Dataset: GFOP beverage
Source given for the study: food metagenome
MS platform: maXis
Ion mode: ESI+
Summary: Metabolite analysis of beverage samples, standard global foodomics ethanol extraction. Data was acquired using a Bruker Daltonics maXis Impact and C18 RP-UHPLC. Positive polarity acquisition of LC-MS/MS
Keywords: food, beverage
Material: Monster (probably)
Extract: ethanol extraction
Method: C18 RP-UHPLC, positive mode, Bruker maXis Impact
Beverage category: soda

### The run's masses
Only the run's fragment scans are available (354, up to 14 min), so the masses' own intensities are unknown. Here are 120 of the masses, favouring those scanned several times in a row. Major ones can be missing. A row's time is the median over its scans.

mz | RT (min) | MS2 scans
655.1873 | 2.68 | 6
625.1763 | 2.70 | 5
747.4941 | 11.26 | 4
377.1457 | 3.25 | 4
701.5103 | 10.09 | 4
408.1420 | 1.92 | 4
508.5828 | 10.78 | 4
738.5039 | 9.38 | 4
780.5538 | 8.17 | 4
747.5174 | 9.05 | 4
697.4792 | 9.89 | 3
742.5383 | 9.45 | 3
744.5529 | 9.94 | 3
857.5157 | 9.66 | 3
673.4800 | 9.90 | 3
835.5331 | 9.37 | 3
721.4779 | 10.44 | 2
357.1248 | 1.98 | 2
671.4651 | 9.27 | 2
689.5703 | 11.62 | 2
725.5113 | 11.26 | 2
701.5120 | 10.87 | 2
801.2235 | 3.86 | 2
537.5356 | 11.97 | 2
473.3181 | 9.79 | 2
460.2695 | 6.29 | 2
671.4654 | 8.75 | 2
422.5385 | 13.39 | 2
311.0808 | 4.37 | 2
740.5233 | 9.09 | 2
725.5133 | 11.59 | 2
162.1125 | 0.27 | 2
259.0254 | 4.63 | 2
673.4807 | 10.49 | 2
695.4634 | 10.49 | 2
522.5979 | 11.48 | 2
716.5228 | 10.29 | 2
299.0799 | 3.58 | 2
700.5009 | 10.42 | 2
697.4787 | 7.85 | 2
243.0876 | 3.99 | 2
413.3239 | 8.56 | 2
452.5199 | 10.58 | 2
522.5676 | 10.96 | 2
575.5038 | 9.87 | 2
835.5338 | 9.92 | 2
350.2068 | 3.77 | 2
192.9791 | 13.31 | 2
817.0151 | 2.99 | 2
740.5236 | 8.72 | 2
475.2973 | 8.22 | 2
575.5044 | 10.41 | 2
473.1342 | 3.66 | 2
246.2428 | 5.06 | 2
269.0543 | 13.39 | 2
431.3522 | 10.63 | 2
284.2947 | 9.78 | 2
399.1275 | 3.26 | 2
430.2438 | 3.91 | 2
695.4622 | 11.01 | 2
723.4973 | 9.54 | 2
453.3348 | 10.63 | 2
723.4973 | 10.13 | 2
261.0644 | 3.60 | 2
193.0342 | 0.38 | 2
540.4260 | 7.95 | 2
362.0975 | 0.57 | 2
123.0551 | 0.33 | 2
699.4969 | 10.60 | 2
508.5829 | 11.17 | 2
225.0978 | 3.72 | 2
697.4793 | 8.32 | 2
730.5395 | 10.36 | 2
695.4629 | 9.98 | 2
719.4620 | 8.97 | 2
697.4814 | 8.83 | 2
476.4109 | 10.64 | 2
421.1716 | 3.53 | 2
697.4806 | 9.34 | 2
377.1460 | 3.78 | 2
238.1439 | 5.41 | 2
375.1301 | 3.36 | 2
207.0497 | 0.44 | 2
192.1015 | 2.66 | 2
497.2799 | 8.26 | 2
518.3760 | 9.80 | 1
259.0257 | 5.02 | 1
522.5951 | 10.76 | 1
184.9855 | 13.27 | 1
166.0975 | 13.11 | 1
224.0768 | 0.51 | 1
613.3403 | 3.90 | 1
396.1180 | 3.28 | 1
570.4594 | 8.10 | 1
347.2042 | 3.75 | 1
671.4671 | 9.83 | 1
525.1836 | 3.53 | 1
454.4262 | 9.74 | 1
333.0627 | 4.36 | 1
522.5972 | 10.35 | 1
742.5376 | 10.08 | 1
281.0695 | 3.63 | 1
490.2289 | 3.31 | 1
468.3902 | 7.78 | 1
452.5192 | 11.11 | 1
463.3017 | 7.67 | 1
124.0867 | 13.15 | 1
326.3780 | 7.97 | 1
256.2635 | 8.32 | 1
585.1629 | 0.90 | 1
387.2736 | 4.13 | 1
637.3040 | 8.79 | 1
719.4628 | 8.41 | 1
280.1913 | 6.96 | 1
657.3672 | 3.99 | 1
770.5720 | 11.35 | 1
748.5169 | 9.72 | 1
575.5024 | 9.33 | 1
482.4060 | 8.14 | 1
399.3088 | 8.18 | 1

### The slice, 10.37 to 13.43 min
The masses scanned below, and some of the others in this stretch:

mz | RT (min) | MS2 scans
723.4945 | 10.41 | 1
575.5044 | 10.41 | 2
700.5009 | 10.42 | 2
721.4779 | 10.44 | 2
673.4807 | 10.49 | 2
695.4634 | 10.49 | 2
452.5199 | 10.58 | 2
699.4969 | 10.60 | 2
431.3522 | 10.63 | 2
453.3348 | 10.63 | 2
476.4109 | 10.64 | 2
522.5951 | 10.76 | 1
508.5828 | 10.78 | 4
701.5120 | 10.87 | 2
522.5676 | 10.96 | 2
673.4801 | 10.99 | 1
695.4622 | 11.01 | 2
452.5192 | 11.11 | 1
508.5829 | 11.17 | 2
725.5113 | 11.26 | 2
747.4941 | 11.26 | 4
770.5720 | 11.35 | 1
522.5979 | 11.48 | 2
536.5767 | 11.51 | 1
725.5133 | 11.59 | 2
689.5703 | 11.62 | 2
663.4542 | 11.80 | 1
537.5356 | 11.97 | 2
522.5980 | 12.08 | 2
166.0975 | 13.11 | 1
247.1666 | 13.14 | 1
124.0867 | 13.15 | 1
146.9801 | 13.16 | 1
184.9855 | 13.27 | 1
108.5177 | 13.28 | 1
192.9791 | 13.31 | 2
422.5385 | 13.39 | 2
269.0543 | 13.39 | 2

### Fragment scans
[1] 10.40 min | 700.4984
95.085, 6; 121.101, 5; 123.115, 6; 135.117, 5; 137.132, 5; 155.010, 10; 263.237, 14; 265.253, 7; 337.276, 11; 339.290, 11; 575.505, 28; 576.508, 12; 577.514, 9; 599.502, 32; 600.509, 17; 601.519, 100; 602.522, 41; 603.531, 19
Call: By mass alone: 135.117 C10H15+, 121.101 C9H13+, 95.085 C7H11+.

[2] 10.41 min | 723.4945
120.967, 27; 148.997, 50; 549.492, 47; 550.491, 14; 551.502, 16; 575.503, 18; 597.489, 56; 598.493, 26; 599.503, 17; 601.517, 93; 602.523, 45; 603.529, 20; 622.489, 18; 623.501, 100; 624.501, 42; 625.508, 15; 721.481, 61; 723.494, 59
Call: Not annotated.

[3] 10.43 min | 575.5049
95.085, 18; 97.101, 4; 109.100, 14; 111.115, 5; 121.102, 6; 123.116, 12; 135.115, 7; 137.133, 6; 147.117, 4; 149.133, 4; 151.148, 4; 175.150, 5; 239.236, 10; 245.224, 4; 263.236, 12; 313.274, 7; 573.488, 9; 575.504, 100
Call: Tentative composition C37H67O4+. (p = 0.56).
Peaks:
- 95.085 C7H11+
- 97.101 C7H13+
- 109.100 C8H13+
- 123.116 C9H15+
- 137.133 C10H17+
- 147.117 C11H15+
- 149.133 C11H17+
- 151.148 C11H19+
- 239.236 C16H31O+
- 263.236 C18H31O+
- 313.274 C19H37O3+
- 575.504 precursor

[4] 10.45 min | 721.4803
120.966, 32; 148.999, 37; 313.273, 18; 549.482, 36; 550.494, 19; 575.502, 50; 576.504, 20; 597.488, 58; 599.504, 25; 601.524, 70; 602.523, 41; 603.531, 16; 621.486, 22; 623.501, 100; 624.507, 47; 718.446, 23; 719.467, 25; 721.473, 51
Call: Likely formula C39H71O8P ([M+Na]+, ion C39H71NaO8P+). (p = 0.88). Likely class: Glycerophospholipids.
Peaks:
- 313.273 C19H37O3+
- 549.482 C33H66NaO4+
- 623.501 C39H68NaO4+ loss of H3PO4

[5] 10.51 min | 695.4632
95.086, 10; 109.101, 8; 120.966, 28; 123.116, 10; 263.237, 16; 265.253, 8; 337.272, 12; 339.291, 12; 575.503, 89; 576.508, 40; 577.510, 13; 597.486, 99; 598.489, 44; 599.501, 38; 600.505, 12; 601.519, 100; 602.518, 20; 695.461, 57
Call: Ion formula C37H69NaO8P+; adduct and structure open.

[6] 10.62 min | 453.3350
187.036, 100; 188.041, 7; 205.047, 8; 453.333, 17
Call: Tentative composition C28H46NaO3+. (p = 0.58).
Possible structures for C28H46O3 [M+Na]+ (probability):
- Cc1c(O)cc2c(c1C=O)OC(C)(CCCC(C)CCCC(C)CCCC(C)C)CC2, p=0.11
- Cc1cc(O)c(C=O)c2c1OC(C)(CCCC(C)CCCC(C)CCCC(C)C)CC2, p=0.10
- CC(=O)c1c(O)ccc2c1OC(C)(CCCC(C)CCCC(C)CCCC(C)C)CC2, p=0.06
- CC(=O)c1cc2c(cc1O)OC(C)(CCCC(C)CCCC(C)CCCC(C)C)CC2, p=0.04
- none of these, p=0.69
Peaks:
- 187.036 C9H8NaO3+
- 453.333 precursor

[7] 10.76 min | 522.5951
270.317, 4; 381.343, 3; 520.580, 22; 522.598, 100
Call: Tentative composition C36H76N+. A better scan would help confirm this.

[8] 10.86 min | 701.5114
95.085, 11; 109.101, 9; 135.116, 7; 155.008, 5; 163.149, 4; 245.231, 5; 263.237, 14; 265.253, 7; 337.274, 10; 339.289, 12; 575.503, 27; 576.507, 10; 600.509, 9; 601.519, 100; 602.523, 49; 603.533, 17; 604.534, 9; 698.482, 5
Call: [M+H]+ of C39H73O8P; a weak lead is CCCCCC=CCC=CCCCCCCCC(=O)OCC(COP(=O)(O)OCC)OC(=O)CCCCCCCCCCCCCCC or something close to it. (p = 0.52). Likely class: Glycerophospholipids.
Peaks:
- 95.085 C7H11+
- 109.101 C8H13+
- 135.116 C10H15+
- 263.237 C18H31O+
- 265.253 C18H33O+
- 337.274 C21H37O3+
- 339.289 C21H39O3+
- 575.503 C37H67O4+
- 601.519 C39H69O4+
- 603.533 C39H71O4+ loss of H3PO4

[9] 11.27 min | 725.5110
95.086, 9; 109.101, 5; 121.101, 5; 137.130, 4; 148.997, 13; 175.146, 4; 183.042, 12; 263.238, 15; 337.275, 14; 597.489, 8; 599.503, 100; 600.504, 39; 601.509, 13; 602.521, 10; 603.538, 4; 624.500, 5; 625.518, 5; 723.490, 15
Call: Likely formula C41H73O8P ([M+H]+, ion C41H74O8P+). (p = 0.97).
Peaks:
- 95.086 C7H11+
- 109.101 C8H13+
- 121.101 C9H13+
- 183.042 C5H12O5P+
- 337.275 C21H37O3+
- 599.503 C39H67O4+
- 625.518 C41H69O4+

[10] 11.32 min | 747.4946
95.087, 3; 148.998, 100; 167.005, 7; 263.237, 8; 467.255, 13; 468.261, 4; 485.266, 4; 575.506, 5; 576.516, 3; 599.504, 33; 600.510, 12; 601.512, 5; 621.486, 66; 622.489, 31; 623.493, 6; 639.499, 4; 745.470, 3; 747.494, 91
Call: Elutes with scan 9, and the two masses fit one molecule, C41H73O8P, as [M+H]+ there and [M+Na]+ here. [M+Na]+ of C41H73O8P; a weak lead is CCCCCC=CCC=CCCCCCCCC(=O)OCC(COP(=O)(O)OCC)OC(=O)CCCCCCCC=CCC=CCCCCC or something close to it. (p = 0.52). Likely class: Glycerophospholipids.
Peaks:
- 148.998 C2H7NaO4P+
- 263.237 C18H31O+
- 467.255 C25H40O6P+
- 599.504 C39H67O4+
- 747.494 precursor

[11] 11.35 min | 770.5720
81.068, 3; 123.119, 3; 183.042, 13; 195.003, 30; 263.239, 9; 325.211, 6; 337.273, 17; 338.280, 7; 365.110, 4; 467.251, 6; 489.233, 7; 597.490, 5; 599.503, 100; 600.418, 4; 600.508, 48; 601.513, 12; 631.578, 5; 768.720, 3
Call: Tentative composition C43H81NO8P+. (p = 0.77).
Peaks:
- 183.042 C5H12O5P+
- 337.273 C21H37O3+
- 338.280 C17H41NO3P+
- 599.503 C39H67O4+

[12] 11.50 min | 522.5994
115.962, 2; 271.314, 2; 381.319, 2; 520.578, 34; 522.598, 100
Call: Reads as inorganic or metal-containing ion. (p = 0.65)

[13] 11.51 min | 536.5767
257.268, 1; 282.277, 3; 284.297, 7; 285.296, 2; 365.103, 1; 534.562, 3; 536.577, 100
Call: Tentative composition C36H74NO+.

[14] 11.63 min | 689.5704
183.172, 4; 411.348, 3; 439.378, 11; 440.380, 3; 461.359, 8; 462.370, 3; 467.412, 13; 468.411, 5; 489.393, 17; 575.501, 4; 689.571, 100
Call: Ion formula C41H78NaO6+; adduct and structure open.

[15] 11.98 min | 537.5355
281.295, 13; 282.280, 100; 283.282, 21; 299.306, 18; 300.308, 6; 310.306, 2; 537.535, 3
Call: [M+H]+ of C34H68N2O2; a weak lead is N-[2-(hexadecanoylamino)ethyl]hexadecanamide, CCCCCCCCCCCCCCCC(=O)NCCNC(=O)CCCCCCCCCCCCCCC or something close to it. (p = 0.68). Likely class: Fatty Acyls.
Peaks:
- 281.295 C18H37N2+
- 282.280 C18H36NO+
- 299.306 C18H39N2O+
- 537.535 precursor

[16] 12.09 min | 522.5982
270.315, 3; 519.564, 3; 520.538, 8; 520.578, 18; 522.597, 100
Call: Tentative composition C36H76N+.

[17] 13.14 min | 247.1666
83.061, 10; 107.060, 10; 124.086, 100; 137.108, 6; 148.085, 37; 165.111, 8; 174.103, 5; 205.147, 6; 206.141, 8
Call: Tentative composition C12H19N6+. The call may need more than this one scan. (p = 0.77).
Peaks:
- 83.061 C4H7N2+
- 107.060 C6H7N2+
- 124.086 C6H10N3+
- 174.103 C10H12N3+ loss of C2H7N3

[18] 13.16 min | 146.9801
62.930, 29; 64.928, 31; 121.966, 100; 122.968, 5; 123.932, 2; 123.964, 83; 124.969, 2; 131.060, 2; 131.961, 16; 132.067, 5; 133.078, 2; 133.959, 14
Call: Reads as inorganic or metal-containing ion. (p = 0.80)

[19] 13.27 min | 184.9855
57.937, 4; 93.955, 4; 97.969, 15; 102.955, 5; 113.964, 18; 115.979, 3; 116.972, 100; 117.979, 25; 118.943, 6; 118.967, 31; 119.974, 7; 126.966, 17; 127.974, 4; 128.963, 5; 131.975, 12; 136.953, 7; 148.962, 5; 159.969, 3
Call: Reads as inorganic or metal-containing ion. (p = 0.80)

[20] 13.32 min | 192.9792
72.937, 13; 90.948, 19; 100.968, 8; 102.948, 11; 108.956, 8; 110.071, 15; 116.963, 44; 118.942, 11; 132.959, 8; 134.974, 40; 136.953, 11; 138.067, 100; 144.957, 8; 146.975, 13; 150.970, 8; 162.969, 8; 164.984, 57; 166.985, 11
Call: Reads as inorganic or metal-containing ion. (p = 0.80)

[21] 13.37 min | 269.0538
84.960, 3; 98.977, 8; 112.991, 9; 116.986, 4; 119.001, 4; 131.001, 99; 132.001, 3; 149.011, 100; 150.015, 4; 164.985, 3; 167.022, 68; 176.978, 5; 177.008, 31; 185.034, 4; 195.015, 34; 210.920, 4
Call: Reads as metal adduct ion. (p = 0.70)

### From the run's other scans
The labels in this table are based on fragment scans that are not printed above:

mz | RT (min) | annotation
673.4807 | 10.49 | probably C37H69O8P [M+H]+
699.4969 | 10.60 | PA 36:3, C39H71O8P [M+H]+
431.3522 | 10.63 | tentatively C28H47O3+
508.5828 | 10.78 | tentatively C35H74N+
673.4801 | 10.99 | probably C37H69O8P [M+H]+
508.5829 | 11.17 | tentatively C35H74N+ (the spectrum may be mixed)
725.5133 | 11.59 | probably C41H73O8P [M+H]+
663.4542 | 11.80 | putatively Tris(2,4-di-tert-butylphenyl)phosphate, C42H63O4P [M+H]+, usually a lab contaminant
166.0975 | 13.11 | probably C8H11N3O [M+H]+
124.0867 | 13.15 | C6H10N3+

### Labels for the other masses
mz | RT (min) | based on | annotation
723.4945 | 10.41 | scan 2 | unassigned
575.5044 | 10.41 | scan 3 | tentatively C37H67O4+
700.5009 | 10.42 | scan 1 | unassigned
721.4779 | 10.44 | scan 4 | probably C39H71O8P [M+Na]+
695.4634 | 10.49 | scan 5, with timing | probably [M+Na]+ of the molecule that gives 673.4807 (C37H69O8P)
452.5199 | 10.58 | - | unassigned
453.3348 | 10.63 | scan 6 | tentatively C28H46NaO3+
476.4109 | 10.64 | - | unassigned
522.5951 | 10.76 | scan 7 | tentatively C36H76N+
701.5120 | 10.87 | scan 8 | tentatively CCCCCC=CCC=CCCCCCCCC(=O)OCC(COP(=O)(O)OCC)OC(=O)CCCCCCCCCCCCCCC or an isomer, C39H73O8P [M+H]+
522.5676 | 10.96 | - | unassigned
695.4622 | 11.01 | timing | probably [M+Na]+ of the molecule that gives 673.4801 (C37H69O8P)
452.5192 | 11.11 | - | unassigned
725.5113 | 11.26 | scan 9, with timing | probably [M+H]+ of the molecule that gives 747.4941 (C41H73O8P)
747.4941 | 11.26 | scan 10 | tentatively CCCCCC=CCC=CCCCCCCCC(=O)OCC(COP(=O)(O)OCC)OC(=O)CCCCCCCC=CCC=CCCCCC or an isomer, C41H73O8P [M+Na]+
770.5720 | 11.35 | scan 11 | tentatively C43H81NO8P+
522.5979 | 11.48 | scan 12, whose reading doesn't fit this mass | unassigned
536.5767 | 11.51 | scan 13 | tentatively C36H74NO+
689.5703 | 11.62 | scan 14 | probably C41H78NaO6+
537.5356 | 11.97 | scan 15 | tentatively N-[2-(hexadecanoylamino)ethyl]hexadecanamide or an isomer, C34H68N2O2 [M+H]+, usually a lab contaminant
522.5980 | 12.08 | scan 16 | tentatively C36H76N+
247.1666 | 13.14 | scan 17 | tentatively C12H19N6+
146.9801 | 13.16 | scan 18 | probably an inorganic or metal-containing ion
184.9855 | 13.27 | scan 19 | probably an inorganic or metal-containing ion
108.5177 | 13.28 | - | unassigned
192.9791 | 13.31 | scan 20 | probably an inorganic or metal-containing ion
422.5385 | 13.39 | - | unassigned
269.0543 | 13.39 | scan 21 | probably a metal adduct ion

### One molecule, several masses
- At 10.49 min, 2 masses probably come from one molecule, C37H69O8P: 673.4807 [M+H]+ and 695.4634 [M+Na]+.
- At 10.99 min, 2 masses probably come from one molecule, C37H69O8P: 673.4801 [M+H]+ and 695.4622 [M+Na]+.
- At 11.26 min, 2 masses probably come from one molecule, tentatively CCCCCC=CCC=CCCCCCCCC(=O)OCC(COP(=O)(O)OCC)OC(=O)CCCCCCCC=CCC=CCCCCC or an isomer (C41H73O8P): 747.4941 [M+Na]+ and 725.5113 [M+H]+.